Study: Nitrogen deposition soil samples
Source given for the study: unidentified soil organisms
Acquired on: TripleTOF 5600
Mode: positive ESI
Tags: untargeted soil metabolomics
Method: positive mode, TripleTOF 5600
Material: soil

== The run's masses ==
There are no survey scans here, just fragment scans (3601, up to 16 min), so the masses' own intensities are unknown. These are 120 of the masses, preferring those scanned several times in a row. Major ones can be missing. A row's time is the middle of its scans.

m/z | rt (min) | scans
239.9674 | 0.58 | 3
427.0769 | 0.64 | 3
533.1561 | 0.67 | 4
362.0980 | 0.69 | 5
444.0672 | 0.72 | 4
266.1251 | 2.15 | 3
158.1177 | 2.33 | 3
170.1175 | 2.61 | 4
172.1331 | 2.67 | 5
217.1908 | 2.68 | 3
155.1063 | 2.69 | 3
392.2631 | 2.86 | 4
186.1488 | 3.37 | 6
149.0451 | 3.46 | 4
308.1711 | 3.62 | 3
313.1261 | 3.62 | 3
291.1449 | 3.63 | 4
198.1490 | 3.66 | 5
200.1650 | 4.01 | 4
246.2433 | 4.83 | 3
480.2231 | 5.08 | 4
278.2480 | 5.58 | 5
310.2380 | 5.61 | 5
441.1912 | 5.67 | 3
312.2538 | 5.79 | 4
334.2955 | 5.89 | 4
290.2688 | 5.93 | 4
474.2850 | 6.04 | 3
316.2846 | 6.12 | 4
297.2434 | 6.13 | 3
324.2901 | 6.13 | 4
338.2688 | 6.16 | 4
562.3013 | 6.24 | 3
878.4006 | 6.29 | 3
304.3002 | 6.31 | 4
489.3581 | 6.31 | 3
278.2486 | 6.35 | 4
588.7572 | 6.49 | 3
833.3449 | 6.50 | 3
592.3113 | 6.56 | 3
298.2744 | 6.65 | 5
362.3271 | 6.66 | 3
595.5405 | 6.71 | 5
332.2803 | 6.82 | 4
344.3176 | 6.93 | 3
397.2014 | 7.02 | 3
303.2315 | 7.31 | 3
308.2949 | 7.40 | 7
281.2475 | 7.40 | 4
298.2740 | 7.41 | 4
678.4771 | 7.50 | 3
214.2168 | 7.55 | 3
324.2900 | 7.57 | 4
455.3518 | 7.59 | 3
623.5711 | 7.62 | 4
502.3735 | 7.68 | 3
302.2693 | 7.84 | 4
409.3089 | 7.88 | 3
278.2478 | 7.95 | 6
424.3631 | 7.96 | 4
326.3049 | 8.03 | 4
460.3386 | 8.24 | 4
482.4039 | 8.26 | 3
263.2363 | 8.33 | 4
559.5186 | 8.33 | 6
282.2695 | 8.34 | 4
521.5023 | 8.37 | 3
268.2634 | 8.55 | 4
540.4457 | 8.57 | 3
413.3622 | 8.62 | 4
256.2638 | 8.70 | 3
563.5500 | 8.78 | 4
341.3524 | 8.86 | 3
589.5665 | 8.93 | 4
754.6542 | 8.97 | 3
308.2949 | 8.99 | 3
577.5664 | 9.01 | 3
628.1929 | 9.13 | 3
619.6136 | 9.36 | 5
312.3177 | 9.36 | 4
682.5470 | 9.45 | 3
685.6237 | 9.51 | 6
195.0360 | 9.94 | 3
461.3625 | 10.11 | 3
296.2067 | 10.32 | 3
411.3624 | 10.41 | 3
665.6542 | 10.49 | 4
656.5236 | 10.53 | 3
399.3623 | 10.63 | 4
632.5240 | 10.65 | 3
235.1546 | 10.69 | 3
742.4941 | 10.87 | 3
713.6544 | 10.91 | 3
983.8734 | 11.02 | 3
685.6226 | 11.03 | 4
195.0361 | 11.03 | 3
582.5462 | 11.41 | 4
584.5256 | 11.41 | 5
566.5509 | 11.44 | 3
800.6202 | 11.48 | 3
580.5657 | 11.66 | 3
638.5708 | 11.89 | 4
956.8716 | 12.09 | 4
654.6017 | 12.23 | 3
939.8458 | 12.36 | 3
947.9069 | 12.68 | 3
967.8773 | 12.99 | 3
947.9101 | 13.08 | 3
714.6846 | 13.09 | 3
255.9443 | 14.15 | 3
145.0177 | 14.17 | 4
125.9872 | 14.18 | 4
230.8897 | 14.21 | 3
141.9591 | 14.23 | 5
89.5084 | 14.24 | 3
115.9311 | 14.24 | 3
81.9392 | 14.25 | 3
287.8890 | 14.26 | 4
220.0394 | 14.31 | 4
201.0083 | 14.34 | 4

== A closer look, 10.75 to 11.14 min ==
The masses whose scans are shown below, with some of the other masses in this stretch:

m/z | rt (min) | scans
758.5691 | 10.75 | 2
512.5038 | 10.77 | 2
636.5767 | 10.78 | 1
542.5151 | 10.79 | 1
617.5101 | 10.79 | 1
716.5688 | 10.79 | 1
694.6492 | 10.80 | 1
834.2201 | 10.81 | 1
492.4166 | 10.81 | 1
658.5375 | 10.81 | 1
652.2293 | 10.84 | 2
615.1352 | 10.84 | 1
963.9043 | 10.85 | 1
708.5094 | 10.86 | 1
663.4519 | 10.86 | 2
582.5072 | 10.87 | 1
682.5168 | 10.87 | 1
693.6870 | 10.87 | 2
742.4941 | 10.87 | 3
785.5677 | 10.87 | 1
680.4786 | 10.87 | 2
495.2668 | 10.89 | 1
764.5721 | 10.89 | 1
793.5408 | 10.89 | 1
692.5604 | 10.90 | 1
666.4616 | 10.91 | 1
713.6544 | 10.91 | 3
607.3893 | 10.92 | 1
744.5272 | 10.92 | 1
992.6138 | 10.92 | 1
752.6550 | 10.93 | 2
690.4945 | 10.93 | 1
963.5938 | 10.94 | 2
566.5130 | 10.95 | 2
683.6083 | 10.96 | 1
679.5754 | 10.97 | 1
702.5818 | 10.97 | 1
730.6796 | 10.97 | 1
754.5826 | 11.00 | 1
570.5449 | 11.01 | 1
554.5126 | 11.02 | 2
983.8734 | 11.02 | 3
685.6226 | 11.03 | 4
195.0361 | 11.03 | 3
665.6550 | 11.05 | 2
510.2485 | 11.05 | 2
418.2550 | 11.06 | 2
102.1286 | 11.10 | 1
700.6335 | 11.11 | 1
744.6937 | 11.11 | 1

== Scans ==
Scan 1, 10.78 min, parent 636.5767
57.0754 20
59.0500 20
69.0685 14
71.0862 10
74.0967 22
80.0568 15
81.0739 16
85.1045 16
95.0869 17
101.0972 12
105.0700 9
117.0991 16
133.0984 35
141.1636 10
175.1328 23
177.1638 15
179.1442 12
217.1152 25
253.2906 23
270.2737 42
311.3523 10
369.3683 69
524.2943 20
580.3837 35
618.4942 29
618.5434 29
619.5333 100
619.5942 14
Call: Low-mass fragments fit 141.1636 C10H21+, 95.0869 C7H11+, 74.0967 C4H12N+, 71.0862 C5H11+, 59.0500 C3H7O+.

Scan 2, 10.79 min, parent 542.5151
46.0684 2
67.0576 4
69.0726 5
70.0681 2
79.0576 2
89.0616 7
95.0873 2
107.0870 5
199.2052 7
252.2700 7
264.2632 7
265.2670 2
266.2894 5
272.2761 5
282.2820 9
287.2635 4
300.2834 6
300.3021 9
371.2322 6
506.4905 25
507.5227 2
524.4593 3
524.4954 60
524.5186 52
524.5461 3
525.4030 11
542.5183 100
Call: Best ion formula, uncertain: C33H68NO4+. A better scan would help confirm this.

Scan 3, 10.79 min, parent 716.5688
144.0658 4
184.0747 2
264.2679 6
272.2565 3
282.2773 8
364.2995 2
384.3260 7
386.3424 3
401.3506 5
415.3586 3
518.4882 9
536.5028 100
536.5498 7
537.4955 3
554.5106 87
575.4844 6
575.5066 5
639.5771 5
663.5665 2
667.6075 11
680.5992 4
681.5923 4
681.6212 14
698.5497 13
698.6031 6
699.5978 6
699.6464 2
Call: Ion C40H78NO9+, likely [M+H]+ of C40H77NO9; structure open. (p = 0.86). Class: Sphingolipids.
Annotated peaks: 264.2679 = C18H34N+; 282.2773 = C18H36NO+; 384.3260 = C26H42NO+; 536.5028 = C34H66NO3+; 554.5106 = C34H68NO4+; 575.4844 = C33H67O7+; 575.5066 = C37H67O4+

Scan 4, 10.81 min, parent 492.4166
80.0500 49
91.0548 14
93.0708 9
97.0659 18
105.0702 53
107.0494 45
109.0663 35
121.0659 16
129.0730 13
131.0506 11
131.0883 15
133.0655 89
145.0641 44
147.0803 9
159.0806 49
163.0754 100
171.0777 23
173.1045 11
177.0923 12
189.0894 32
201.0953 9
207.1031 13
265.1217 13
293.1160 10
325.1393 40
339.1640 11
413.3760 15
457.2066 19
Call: Low-mass fragments fit 109.0663 C7H9O+, 105.0702 C8H9+, 93.0708 C7H9+, 91.0548 C7H7+, 80.0500 C5H6N+. Formula candidates: C29H54N3O3+ 0.09.

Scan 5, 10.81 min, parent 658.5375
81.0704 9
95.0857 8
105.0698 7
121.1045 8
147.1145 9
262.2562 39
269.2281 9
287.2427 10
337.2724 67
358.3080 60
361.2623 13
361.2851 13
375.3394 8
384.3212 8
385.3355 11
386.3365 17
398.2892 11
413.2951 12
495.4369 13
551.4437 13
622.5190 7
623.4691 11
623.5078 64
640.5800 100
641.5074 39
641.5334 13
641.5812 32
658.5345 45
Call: Best ion formula, uncertain: C41H72NO5+. A better scan would help confirm this. (p = 0.74).
Annotated peaks: 81.0704 = C6H9+; 95.0857 = C7H11+; 105.0698 = C8H9+; 262.2562 = C18H32N+; 269.2281 = C20H29+; 337.2724 = C21H37O3+; 398.2892 = C22H40NO5+; 622.5190 = C41H68NO3+; 623.5078 = C41H67O4+

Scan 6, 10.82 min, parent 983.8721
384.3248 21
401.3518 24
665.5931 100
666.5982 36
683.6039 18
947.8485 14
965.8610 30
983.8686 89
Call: Neutral losses: H2O to 965.8610, 2 H2O to 947.8485.

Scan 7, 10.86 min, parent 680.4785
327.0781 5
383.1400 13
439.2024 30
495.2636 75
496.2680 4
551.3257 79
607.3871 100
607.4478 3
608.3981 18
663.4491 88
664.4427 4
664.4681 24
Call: Likely Tris(2,4-di-tert-butylphenyl)phosphate, CC(C)(C)c1ccc(OP(=O)(Oc2ccc(C(C)(C)C)cc2C(C)(C)C)Oc2ccc(C(C)(C)C)cc2C(C)(C)C)c(C(C)(C)C)c1 (C42H63O4P, [M+NH4]+). (p = 0.71).
Annotated peaks: 327.0781 = C18H16O4P+; 383.1400 = C22H24O4P+; 439.2024 = C26H32O4P+; 495.2636 = C30H40O4P+; 551.3257 = C34H48O4P+; 607.3871 = C38H56O4P+
Chance of each structure for C42H63O4P [M+NH4]+: 71% Tris(2,4-di-tert-butylphenyl)phosphate, CC(C)(C)c1ccc(OP(=O)(Oc2ccc(C(C)(C)C)cc2C(C)(C)C)Oc2ccc(C(C)(C)C)cc2C(C)(C)C)c(C(C)(C)C)c1; 4% tris(3,5-ditert-butylphenyl) phosphate, CC(C)(C)c1cc(OP(=O)(Oc2cc(C(C)(C)C)cc(C(C)(C)C)c2)Oc2cc(C(C)(C)C)cc(C(C)(C)C)c2)cc(C(C)(C)C)c1; 25% none of these

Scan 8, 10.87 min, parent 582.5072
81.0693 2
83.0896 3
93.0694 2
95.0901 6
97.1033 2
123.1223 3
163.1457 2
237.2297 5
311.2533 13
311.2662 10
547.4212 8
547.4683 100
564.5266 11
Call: Composition C35H68NO5+; not identified further. A better scan would help confirm this.

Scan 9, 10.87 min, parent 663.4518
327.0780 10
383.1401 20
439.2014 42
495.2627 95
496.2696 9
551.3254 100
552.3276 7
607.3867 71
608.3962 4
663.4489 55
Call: Elutes with scan 7, and the two masses fit one molecule, C42H63O4P, as [M+NH4]+ there and [M+H]+ here. Neutral formula C42H63O4P ([M+H]+); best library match Tris(2,4-di-tert-butylphenyl)phosphate, SMILES CC(C)(C)c1ccc(OP(=O)(Oc2ccc(C(C)(C)C)cc2C(C)(C)C)Oc2ccc(C(C)(C)C)cc2C(C)(C)C)c(C(C)(C)C)c1. Class: Organic phosphoric acids and derivatives.
Annotated peaks: 327.0780 = C18H16O4P+; 383.1401 = C22H24O4P+; 439.2014 = C26H32O4P+; 495.2627 = C30H40O4P+; 551.3254 = C34H48O4P+; 663.4489 = precursor

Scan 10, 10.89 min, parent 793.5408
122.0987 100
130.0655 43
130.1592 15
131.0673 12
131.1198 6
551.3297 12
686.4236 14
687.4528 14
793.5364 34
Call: Low-mass fragments fit 131.1198 C6H15N2O+, 130.1592 C8H20N+, 130.0655 C9H8N+. Commonly read as 130.0655 (indole methylene), though other structures fit.

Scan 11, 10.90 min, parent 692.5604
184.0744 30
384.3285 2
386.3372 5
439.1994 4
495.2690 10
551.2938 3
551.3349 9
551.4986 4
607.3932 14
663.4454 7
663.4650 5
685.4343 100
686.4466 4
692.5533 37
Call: Best ion formula, uncertain: C38H79NO7P+. Some main peaks are unassigned, so the spectrum may be mixed.

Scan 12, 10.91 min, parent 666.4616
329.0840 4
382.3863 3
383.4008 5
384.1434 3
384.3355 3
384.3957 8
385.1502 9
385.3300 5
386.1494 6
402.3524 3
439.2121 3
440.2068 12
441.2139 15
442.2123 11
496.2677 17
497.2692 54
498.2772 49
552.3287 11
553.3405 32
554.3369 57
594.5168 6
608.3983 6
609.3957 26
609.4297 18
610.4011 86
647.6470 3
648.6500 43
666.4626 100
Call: Neutral losses: C4H8 to 610.4011. Formula candidates: C34H68NO9S+ 0.10.

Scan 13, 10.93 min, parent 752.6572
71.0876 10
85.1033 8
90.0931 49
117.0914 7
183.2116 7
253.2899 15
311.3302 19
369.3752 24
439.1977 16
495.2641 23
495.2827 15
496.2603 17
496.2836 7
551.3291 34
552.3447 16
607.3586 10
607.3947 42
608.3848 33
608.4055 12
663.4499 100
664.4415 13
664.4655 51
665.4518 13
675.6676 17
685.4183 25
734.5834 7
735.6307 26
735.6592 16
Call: Neutral losses: NH3 to 735.6307. Low-mass fragments fit 90.0931 C4H12NO+.

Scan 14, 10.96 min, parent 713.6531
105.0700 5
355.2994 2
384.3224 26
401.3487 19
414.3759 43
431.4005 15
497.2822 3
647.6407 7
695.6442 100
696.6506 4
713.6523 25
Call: Best ion formula, uncertain: C46H85N2O3+. (p = 0.65).
Annotated peaks: 105.0700 = C8H9+; 414.3759 = C28H48NO+; 431.4005 = C28H51N2O+; 695.6442 = C46H83N2O2+; 713.6523 = precursor

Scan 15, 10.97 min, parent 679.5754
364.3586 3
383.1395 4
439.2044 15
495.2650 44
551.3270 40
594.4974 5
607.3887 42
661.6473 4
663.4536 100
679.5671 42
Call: Best ion formula, uncertain: C42H76N2NaO3+. This ion alone may not settle the call. Some main peaks are unassigned, so the spectrum may be mixed.

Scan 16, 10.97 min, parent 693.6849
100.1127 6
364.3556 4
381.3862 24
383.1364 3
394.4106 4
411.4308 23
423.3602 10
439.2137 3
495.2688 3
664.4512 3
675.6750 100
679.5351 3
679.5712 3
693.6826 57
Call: Best ion formula, uncertain: C44H89N2O3+. (p = 0.68).
Annotated peaks: 100.1127 = C6H14N+; 381.3862 = C24H49N2O+; 411.4308 = C26H55N2O+; 675.6750 = C44H87N2O2+; 693.6826 = precursor

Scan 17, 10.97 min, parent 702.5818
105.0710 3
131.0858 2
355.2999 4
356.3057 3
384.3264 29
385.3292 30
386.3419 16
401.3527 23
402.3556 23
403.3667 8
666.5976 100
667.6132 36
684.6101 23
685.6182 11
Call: Composition C42H81KNO4+; not identified further. This ion alone may not settle the call. Some main peaks are unassigned, so the spectrum may be mixed.

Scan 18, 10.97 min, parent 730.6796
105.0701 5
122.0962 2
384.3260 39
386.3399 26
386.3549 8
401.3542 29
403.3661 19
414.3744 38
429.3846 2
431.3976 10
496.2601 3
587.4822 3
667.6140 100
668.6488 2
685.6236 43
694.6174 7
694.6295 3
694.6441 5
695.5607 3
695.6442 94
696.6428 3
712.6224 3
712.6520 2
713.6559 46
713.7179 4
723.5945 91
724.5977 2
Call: Neutral losses: NH3 to 713.6559, H2O + NH3 to 695.6442, C2H7N to 685.6236.

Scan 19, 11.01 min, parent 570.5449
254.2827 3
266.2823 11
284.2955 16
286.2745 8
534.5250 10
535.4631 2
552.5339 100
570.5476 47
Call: Tentatively the lipid Cer 35:0;O3 (C35H71NO4, [M+H]+). (p = 0.51).
Annotated peaks: 284.2955 = C18H38NO+; 286.2745 = C17H36NO2+; 534.5250 = C35H68NO2+; 552.5339 = C35H70NO3+; 570.5476 = precursor

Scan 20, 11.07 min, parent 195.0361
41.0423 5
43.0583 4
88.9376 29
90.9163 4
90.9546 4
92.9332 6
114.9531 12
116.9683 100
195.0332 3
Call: Reads as inorganic or metal-containing ion. (p = 0.80)

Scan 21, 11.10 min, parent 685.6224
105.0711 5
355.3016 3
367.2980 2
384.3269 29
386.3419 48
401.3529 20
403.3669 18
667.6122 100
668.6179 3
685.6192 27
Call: Ion C44H81N2O3+, likely [M+H]+ of C44H80N2O3; structure open. (p = 0.88). Class: Fatty Acyls.
Annotated peaks: 105.0711 = C8H9+; 384.3269 = C26H42NO+; 386.3419 = C26H44NO+; 401.3529 = C26H45N2O+; 403.3669 = C26H47N2O+; 667.6122 = C44H79N2O2+; 685.6192 = precursor
Chance of each structure for C44H80N2O3 [M+H]+: 12% CCCCCCCCCCCCCCCCCC(=O)NCc1cccc(CNC(=O)CCCCCCCCCCC(O)CCCCCC)c1; 3% CCCCCCCCCCCCCCCCCC(=O)NCc1cccc(CNC(=O)CCCCCCCCCCCCCCCCCO)c1 (in silico); 85% none of these

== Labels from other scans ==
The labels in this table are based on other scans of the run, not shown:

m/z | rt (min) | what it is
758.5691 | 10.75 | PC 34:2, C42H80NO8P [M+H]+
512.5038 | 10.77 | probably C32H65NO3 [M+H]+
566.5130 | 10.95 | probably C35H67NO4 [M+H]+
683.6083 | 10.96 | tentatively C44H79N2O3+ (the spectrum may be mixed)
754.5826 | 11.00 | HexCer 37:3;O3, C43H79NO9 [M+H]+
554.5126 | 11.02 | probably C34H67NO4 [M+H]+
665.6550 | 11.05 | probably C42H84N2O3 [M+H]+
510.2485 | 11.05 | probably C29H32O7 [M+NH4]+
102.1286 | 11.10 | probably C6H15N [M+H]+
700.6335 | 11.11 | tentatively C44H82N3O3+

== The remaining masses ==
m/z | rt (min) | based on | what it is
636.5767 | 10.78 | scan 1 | unknown
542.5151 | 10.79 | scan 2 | tentatively C33H68NO4+
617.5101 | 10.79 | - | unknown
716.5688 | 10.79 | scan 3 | probably C40H77NO9 [M+H]+
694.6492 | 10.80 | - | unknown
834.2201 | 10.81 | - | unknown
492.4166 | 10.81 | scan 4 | unknown
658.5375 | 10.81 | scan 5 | tentatively C41H72NO5+
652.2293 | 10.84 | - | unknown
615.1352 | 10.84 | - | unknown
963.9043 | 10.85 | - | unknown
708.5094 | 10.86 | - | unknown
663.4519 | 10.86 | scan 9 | putatively Tris(2,4-di-tert-butylphenyl)phosphate, C42H63O4P [M+H]+, usually a lab contaminant
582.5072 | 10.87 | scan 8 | probably C35H68NO5+
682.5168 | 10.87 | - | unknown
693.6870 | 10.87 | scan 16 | tentatively C44H89N2O3+
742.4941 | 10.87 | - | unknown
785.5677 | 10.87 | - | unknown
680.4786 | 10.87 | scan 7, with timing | probably [M+NH4]+ of the molecule that gives 663.4519 (putatively Tris(2,4-di-tert-butylphenyl)phosphate), usually a lab contaminant
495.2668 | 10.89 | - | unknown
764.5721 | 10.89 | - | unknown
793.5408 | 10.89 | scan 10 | unknown
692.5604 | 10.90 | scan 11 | tentatively C38H79NO7P+ (the spectrum may be mixed)
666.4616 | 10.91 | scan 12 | unknown
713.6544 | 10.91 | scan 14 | tentatively C46H85N2O3+
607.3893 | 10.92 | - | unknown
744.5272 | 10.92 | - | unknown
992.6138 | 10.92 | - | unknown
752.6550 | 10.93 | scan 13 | unknown
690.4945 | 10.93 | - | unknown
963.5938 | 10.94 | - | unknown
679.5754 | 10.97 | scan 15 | tentatively C42H76N2NaO3+ (the spectrum may be mixed)
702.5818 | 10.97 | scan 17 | probably C42H81KNO4+ (the spectrum may be mixed)
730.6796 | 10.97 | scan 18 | unknown
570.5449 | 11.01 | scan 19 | tentatively Cer 35:0;O3, C35H71NO4 [M+H]+
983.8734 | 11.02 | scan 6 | unknown
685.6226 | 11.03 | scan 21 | probably C44H80N2O3 [M+H]+
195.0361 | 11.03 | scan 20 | probably an inorganic or metal-containing ion
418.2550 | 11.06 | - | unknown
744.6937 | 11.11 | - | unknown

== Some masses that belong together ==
- At 10.86 min, 2 masses probably come from one molecule, putatively Tris(2,4-di-tert-butylphenyl)phosphate (C42H63O4P), usually a lab contaminant: 663.4519 [M+H]+ and 680.4786 [M+NH4]+.